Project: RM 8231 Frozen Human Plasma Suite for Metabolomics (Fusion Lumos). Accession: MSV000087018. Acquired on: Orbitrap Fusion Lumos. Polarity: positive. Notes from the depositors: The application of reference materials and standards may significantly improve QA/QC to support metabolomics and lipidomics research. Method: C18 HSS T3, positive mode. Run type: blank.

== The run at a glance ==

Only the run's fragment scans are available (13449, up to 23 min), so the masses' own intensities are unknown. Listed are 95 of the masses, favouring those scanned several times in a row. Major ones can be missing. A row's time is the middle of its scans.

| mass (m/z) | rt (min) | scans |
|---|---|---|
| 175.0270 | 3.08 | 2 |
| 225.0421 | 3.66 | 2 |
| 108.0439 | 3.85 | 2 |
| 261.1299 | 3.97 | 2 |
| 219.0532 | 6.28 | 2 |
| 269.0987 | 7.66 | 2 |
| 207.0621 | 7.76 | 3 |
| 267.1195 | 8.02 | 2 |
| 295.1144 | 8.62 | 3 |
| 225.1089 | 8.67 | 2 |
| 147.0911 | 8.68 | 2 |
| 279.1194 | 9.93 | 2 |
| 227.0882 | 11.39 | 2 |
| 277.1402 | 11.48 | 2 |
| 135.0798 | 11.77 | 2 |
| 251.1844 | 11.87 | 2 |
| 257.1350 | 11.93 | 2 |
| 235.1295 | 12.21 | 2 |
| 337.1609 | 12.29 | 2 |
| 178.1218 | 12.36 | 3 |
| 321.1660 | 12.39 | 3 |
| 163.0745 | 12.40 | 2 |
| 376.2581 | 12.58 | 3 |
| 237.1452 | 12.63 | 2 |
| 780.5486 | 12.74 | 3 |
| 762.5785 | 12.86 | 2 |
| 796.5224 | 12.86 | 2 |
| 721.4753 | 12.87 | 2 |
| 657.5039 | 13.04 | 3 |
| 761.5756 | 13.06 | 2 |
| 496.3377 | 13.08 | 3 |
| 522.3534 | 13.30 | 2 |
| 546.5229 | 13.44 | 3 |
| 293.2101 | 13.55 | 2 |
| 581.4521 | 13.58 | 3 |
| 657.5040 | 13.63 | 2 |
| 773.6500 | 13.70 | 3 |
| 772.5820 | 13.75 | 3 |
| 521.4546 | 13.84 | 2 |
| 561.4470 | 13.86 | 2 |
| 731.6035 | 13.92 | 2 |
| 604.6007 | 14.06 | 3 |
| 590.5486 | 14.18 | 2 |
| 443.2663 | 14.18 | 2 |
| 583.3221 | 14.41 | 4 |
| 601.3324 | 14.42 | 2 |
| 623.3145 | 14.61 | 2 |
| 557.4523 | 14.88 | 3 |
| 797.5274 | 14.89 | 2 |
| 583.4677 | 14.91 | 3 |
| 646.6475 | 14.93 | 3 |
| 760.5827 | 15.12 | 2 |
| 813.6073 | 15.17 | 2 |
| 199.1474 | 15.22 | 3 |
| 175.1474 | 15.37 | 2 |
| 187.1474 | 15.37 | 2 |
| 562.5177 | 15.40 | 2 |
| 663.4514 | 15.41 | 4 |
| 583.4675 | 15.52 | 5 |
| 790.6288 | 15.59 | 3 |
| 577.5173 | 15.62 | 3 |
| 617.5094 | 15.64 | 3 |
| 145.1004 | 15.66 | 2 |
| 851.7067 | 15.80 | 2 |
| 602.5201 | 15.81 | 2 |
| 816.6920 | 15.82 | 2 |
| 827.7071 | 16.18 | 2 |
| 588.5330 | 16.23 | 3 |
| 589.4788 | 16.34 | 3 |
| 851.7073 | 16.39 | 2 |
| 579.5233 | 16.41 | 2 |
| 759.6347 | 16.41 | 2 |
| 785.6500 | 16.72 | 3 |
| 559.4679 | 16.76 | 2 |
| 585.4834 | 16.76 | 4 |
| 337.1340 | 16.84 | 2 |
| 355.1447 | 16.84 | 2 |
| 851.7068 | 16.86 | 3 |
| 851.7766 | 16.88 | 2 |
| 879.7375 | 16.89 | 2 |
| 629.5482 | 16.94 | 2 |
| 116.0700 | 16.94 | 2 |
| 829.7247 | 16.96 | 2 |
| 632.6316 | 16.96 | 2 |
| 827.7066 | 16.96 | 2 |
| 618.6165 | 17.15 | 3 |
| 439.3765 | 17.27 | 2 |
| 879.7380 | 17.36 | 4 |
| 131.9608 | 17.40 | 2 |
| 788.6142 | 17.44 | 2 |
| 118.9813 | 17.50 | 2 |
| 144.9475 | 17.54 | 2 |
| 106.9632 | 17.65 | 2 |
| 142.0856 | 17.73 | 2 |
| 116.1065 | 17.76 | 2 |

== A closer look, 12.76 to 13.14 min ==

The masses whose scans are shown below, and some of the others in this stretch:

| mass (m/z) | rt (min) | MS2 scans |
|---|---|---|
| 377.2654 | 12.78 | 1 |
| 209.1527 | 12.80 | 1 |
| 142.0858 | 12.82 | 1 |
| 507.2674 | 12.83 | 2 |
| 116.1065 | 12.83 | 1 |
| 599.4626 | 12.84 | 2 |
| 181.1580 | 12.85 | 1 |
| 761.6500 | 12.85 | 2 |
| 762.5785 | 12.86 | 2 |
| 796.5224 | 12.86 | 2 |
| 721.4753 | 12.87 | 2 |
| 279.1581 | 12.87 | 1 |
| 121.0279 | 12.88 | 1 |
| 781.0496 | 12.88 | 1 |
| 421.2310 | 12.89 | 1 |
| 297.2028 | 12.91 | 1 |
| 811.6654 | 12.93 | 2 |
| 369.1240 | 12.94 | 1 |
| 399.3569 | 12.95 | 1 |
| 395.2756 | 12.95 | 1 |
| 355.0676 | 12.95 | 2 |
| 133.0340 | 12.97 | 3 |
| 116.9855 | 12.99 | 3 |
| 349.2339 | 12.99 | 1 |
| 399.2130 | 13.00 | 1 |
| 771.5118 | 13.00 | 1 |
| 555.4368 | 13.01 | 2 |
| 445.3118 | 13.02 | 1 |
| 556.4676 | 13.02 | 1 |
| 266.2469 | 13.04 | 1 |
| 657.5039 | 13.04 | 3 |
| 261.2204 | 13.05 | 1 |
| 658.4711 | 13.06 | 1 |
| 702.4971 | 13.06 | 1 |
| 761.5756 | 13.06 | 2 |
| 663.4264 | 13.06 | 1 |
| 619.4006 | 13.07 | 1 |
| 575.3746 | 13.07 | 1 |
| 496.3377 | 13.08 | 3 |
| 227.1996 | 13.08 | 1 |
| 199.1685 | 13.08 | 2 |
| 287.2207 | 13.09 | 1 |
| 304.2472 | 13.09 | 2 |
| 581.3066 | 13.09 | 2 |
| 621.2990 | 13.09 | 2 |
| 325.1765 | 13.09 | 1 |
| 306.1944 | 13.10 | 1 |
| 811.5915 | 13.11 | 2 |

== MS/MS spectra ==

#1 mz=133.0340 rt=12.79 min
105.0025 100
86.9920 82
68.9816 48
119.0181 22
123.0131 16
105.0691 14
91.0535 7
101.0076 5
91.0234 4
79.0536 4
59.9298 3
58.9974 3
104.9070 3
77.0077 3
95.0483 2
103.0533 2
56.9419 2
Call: Reads as magnesium adduct ion (MgC3H9O4+).

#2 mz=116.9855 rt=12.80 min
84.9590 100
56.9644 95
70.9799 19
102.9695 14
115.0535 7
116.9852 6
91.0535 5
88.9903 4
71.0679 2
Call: Reads as inorganic or metal-containing ion.

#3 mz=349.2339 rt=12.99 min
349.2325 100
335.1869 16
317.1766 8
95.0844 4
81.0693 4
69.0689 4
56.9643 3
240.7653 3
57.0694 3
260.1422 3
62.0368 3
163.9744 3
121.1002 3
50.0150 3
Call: The ion is C19H34NaO4+. This ion alone may not settle the call.

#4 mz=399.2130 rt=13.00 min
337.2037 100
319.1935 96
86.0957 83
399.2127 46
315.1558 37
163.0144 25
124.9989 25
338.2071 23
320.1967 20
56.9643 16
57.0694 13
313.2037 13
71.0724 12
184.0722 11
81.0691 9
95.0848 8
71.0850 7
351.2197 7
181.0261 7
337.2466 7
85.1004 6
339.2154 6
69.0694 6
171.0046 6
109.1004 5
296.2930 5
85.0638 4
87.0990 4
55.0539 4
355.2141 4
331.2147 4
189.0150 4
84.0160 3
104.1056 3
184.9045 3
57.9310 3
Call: Low-mass fragments fit 95.0848 C7H11+, 86.0957 C5H12N+, 85.1004 C6H13+, 81.0691 C6H9+, 71.0850 C5H11+, 69.0694 C5H9+, 57.0694 C4H9+. No formula scored well. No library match.

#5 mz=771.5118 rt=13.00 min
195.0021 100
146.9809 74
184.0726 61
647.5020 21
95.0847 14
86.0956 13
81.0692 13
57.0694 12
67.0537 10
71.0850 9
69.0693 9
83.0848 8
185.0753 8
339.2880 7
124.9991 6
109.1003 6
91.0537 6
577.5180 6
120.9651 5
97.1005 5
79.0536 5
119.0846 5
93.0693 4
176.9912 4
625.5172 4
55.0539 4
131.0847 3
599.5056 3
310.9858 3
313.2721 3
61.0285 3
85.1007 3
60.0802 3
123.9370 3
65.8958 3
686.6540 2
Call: Low-mass fragments fit 109.1003 C8H13+, 97.1005 C7H13+, 95.0847 C7H11+, 91.0537 C7H7+, 86.0956 C5H12N+, 83.0848 C6H11+, 81.0692 C6H9+, 71.0850 C5H11+, 69.0693 C5H9+, 67.0537 C5H7+, 57.0694 C4H9+. No formula scored well. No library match.

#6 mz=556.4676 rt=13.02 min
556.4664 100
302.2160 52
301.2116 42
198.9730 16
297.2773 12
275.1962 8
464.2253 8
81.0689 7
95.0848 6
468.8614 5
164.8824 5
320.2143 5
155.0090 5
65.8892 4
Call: Low-mass fragments fit 95.0848 C7H11+, 81.0689 C6H9+. No formula scored well. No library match.

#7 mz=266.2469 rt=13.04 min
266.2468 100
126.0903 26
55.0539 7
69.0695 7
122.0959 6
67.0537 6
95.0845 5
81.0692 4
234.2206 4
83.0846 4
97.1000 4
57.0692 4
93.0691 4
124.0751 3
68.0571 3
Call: The ion is C17H32NO+.
Fragment ions: 266.2468 C17H32NO+ precursor | 234.2206 C16H28N+ (CH4O lost) | 126.0903 C7H12NO+ | 124.0751 C7H10NO+ | 122.0959 C8H12N+ | 97.1000 C7H13+ | 95.0845 C7H11+ | 93.0691 C7H9+ | 83.0846 C6H11+ | 81.0692 C6H9+ | 69.0695 C5H9+ | 67.0537 C5H7+ | 57.0692 C4H9+ | 55.0539 C4H7+

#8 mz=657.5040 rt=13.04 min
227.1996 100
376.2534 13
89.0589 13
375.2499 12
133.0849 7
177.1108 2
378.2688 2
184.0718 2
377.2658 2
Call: Tentative composition C39H70NaO6+.
Fragment ions: 375.2499 C23H35O4+ | 227.1996 C14H27O2+

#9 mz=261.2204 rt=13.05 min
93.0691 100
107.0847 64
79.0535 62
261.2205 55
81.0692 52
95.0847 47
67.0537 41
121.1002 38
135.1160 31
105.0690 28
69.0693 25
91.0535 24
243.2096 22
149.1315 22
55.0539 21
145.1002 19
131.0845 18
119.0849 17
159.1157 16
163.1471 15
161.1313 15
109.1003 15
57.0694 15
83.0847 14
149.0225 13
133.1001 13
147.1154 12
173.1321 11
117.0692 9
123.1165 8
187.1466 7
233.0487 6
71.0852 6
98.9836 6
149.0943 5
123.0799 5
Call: The ion is C18H29O+.
Fragment ions: 261.2205 C18H29O+ precursor | 243.2096 C18H27+ (H2O lost) | 187.1466 C14H19+ (C4H10O lost) | 173.1321 C13H17+ (C5H12O lost) | 163.1471 C12H19+ (C6H10O lost) | 161.1313 C12H17+ | 159.1157 C12H15+ | 149.1315 C11H17+ | 149.0943 C10H13O+ | 147.1154 C11H15+ | 145.1002 C11H13+ | 135.1160 C10H15+ | 133.1001 C10H13+ | 131.0845 C10H11+ | 123.1165 C9H15+ | 123.0799 C8H11O+ | 121.1002 C9H13+ | 119.0849 C9H11+ | 117.0692 C9H9+ | 109.1003 C8H13+ | 107.0847 C8H11+ | 105.0690 C8H9+ | 95.0847 C7H11+ | 93.0691 C7H9+ | 91.0535 C7H7+ | 83.0847 C6H11+ | 81.0692 C6H9+ | 79.0535 C6H7+ | 71.0852 C5H11+ | 69.0693 C5H9+ | 67.0537 C5H7+ | 57.0694 C4H9+ | 55.0539 C4H7+

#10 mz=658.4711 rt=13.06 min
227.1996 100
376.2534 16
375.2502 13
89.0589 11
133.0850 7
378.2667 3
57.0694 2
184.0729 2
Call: Likely CCCCCCCCCCCC(=O)OCCOCCOCCOCCOCCOCCOCCOCCOCCOCCO or a close isomer (C32H64O12, [M+NH4]+).
Fragment ions: 227.1996 C14H27O2+ | 133.0850 C6H13O3+ | 89.0589 C4H9O2+

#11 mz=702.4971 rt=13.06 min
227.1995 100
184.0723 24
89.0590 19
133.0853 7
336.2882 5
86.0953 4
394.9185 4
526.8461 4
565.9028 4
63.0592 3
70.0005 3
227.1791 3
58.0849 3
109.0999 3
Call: Tentatively CCCCCCCCCCCC(=O)OCCOCCOCCOCCOCCOCCOCCOCCOCCOCCOCCO or a related isomer (C34H68O13, [M+NH4]+). Likely class: Fatty Acyls.
Fragment ions: 336.2882 C21H38NO2+ | 227.1995 C14H27O2+ | 133.0853 C6H13O3+ | 89.0590 C4H9O2+

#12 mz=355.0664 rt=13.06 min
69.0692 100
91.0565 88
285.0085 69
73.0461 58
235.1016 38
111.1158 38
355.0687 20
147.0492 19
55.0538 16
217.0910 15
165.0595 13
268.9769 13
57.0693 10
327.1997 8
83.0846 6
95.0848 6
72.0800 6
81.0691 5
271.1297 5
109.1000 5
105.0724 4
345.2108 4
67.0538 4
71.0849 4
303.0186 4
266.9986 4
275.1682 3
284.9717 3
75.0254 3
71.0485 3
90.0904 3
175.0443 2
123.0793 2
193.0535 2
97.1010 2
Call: Reads as metal adduct ion.

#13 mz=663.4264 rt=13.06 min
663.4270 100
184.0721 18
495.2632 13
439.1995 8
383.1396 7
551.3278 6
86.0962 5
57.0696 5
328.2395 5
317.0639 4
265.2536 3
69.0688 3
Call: Appears at about the same time as scan 10, and together they fit one molecule, C32H64O12, as [M+NH4]+ there and [M+Na]+ here. From this scan alone: Low-mass fragments fit 86.0962 C5H12N+, 69.0688 C5H9+, 57.0696 C4H9+. No formula scored well. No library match.

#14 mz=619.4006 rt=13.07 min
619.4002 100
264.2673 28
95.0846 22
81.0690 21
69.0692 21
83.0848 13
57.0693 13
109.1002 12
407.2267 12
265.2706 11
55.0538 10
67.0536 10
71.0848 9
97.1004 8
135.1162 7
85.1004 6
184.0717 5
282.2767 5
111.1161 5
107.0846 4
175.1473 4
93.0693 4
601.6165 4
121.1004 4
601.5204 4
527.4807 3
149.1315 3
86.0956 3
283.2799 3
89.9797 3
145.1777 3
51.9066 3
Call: Low-mass fragments fit 149.1315 C11H17+, 135.1162 C10H15+, 121.1004 C9H13+, 111.1161 C8H15+, 109.1002 C8H13+, 107.0846 C8H11+, 97.1004 C7H13+, 95.0846 C7H11+, 93.0693 C7H9+, 86.0956 C5H12N+, 85.1004 C6H13+, 83.0848 C6H11+, 81.0690 C6H9+, 71.0848 C5H11+, 69.0692 C5H9+, 67.0536 C5H7+, 57.0693 C4H9+, 55.0538 C4H7+. No formula scored well. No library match.

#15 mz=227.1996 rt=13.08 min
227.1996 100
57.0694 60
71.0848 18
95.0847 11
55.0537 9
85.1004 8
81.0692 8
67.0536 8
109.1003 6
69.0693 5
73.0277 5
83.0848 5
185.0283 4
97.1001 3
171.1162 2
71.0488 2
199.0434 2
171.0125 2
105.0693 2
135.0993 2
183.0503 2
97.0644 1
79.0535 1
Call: The ion is C14H27O2+.
Fragment ions: 227.1996 C14H27O2+ precursor | 109.1003 C8H13+ | 97.1001 C7H13+ | 95.0847 C7H11+ | 85.1004 C6H13+ | 83.0848 C6H11+ | 81.0692 C6H9+ | 73.0277 C3H5O2+ | 71.0848 C5H11+ | 69.0693 C5H9+ | 67.0536 C5H7+ | 57.0694 C4H9+ | 55.0537 C4H7+

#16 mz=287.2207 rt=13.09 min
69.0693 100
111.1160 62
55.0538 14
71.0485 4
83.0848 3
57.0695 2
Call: Neutral formula C16H30O4 ([M+H]+); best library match 2,2,4-Trimethyl-1,3-pentadienol diisobutyrate, SMILES CC(C)C(=O)OCC(C)(C)C(OC(=O)C(C)C)C(C)C.
Fragment ions: 111.1160 C8H15+ | 83.0848 C6H11+ | 71.0485 C4H7O+ (*C(=O)C(C)C) | 69.0693 C5H9+ | 55.0538 C4H7+

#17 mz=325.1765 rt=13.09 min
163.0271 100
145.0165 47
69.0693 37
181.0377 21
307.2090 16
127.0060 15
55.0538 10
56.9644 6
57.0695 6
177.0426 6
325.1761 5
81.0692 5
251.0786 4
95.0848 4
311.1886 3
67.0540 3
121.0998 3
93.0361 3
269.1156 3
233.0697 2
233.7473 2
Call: Elutes with scan 16, and the two masses fit one molecule, C16H30O4, as [M+H]+ there and [M+K]+ here. So this ion is probably C16H30KO4+.

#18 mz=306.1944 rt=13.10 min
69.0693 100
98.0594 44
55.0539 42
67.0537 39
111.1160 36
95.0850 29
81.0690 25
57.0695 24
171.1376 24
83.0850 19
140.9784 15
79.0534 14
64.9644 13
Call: Low-mass fragments fit 111.1160 C8H15+, 98.0594 C5H8NO+, 95.0850 C7H11+, 83.0850 C6H11+, 81.0690 C6H9+, 79.0534 C6H7+, 69.0693 C5H9+, 67.0537 C5H7+, 57.0695 C4H9+, 55.0539 C4H7+. No formula scored well. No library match.

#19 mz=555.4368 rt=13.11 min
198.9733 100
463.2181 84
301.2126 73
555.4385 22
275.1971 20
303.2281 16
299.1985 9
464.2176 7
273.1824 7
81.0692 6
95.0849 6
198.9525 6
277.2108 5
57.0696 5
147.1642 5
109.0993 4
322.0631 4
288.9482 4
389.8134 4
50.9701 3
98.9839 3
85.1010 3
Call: Low-mass fragments fit 95.0849 C7H11+, 81.0692 C6H9+. No formula scored well. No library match.

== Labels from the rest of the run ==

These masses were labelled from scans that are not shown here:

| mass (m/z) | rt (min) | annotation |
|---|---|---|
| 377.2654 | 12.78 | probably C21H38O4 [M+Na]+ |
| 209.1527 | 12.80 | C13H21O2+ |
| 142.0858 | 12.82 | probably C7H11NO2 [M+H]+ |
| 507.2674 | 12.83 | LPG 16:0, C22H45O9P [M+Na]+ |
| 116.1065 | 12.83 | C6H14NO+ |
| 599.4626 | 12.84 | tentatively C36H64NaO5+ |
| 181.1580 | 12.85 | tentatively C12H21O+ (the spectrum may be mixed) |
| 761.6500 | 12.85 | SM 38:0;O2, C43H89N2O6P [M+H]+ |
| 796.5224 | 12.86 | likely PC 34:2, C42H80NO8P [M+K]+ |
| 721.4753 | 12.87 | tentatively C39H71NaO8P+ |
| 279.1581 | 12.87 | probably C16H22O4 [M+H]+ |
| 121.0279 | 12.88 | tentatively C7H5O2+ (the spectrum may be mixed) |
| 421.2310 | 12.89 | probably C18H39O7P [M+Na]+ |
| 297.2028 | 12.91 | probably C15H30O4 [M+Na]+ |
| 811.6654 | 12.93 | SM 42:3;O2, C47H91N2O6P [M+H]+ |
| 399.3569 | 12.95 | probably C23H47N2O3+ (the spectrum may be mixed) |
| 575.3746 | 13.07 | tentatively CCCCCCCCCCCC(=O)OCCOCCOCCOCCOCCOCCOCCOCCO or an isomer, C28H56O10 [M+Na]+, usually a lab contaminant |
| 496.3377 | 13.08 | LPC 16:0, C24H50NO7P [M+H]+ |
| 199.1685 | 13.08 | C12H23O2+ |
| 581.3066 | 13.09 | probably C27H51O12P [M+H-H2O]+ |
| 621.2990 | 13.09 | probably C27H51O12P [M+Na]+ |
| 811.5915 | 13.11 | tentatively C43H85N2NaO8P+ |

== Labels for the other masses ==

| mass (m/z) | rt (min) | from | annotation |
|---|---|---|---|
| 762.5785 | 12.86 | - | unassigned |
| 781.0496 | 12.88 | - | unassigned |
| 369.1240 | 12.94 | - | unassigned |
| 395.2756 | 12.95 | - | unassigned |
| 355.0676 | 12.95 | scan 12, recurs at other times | probably a metal adduct ion (perhaps background, or a peak's tail) |
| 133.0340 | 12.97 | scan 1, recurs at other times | probably a magnesium adduct ion (perhaps background, or a peak's tail) |
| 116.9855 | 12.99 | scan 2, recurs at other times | probably an inorganic or metal-containing ion (perhaps background, or a peak's tail) |
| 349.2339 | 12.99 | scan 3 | probably C19H34NaO4+ |
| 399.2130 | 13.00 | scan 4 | unassigned |
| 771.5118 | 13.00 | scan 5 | unassigned |
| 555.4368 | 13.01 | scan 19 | unassigned |
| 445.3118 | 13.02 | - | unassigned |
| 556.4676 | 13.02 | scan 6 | unassigned |
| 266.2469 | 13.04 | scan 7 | C17H32NO+ |
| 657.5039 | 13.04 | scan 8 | tentatively C39H70NaO6+ |
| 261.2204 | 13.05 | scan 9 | C18H29O+ |
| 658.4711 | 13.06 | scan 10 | likely CCCCCCCCCCCC(=O)OCCOCCOCCOCCOCCOCCOCCOCCOCCOCCO or an isomer, C32H64O12 [M+NH4]+, usually a lab contaminant |
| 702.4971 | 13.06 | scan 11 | tentatively CCCCCCCCCCCC(=O)OCCOCCOCCOCCOCCOCCOCCOCCOCCOCCOCCO or an isomer, C34H68O13 [M+NH4]+, usually a lab contaminant |
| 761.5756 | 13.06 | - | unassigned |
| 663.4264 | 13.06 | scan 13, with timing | probably [M+Na]+ of the molecule that gives 658.4711 (C32H64O12), usually a lab contaminant |
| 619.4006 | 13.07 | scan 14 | unassigned |
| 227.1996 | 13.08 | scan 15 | C14H27O2+ |
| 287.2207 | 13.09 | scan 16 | putatively 2,2,4-Trimethyl-1,3-pentadienol diisobutyrate, C16H30O4 [M+H]+, usually a lab contaminant |
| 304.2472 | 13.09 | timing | probably [M+NH4]+ of the molecule that gives 287.2207 (C16H30O4), usually a lab contaminant |
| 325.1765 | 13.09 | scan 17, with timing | probably [M+K]+ of the molecule that gives 287.2207 (C16H30O4), usually a lab contaminant |
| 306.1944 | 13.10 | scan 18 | unassigned |

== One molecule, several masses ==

- At 13.06 min, 2 masses probably come from one molecule, likely CCCCCCCCCCCC(=O)OCCOCCOCCOCCOCCOCCOCCOCCOCCOCCO or an isomer (C32H64O12), usually a lab contaminant: 658.4711 [M+NH4]+ and 663.4264 [M+Na]+.
- At 13.09 min, 3 masses probably come from one molecule, putatively 2,2,4-Trimethyl-1,3-pentadienol diisobutyrate (C16H30O4), usually a lab contaminant: 287.2207 [M+H]+, 304.2472 [M+NH4]+ and 325.1765 [M+K]+.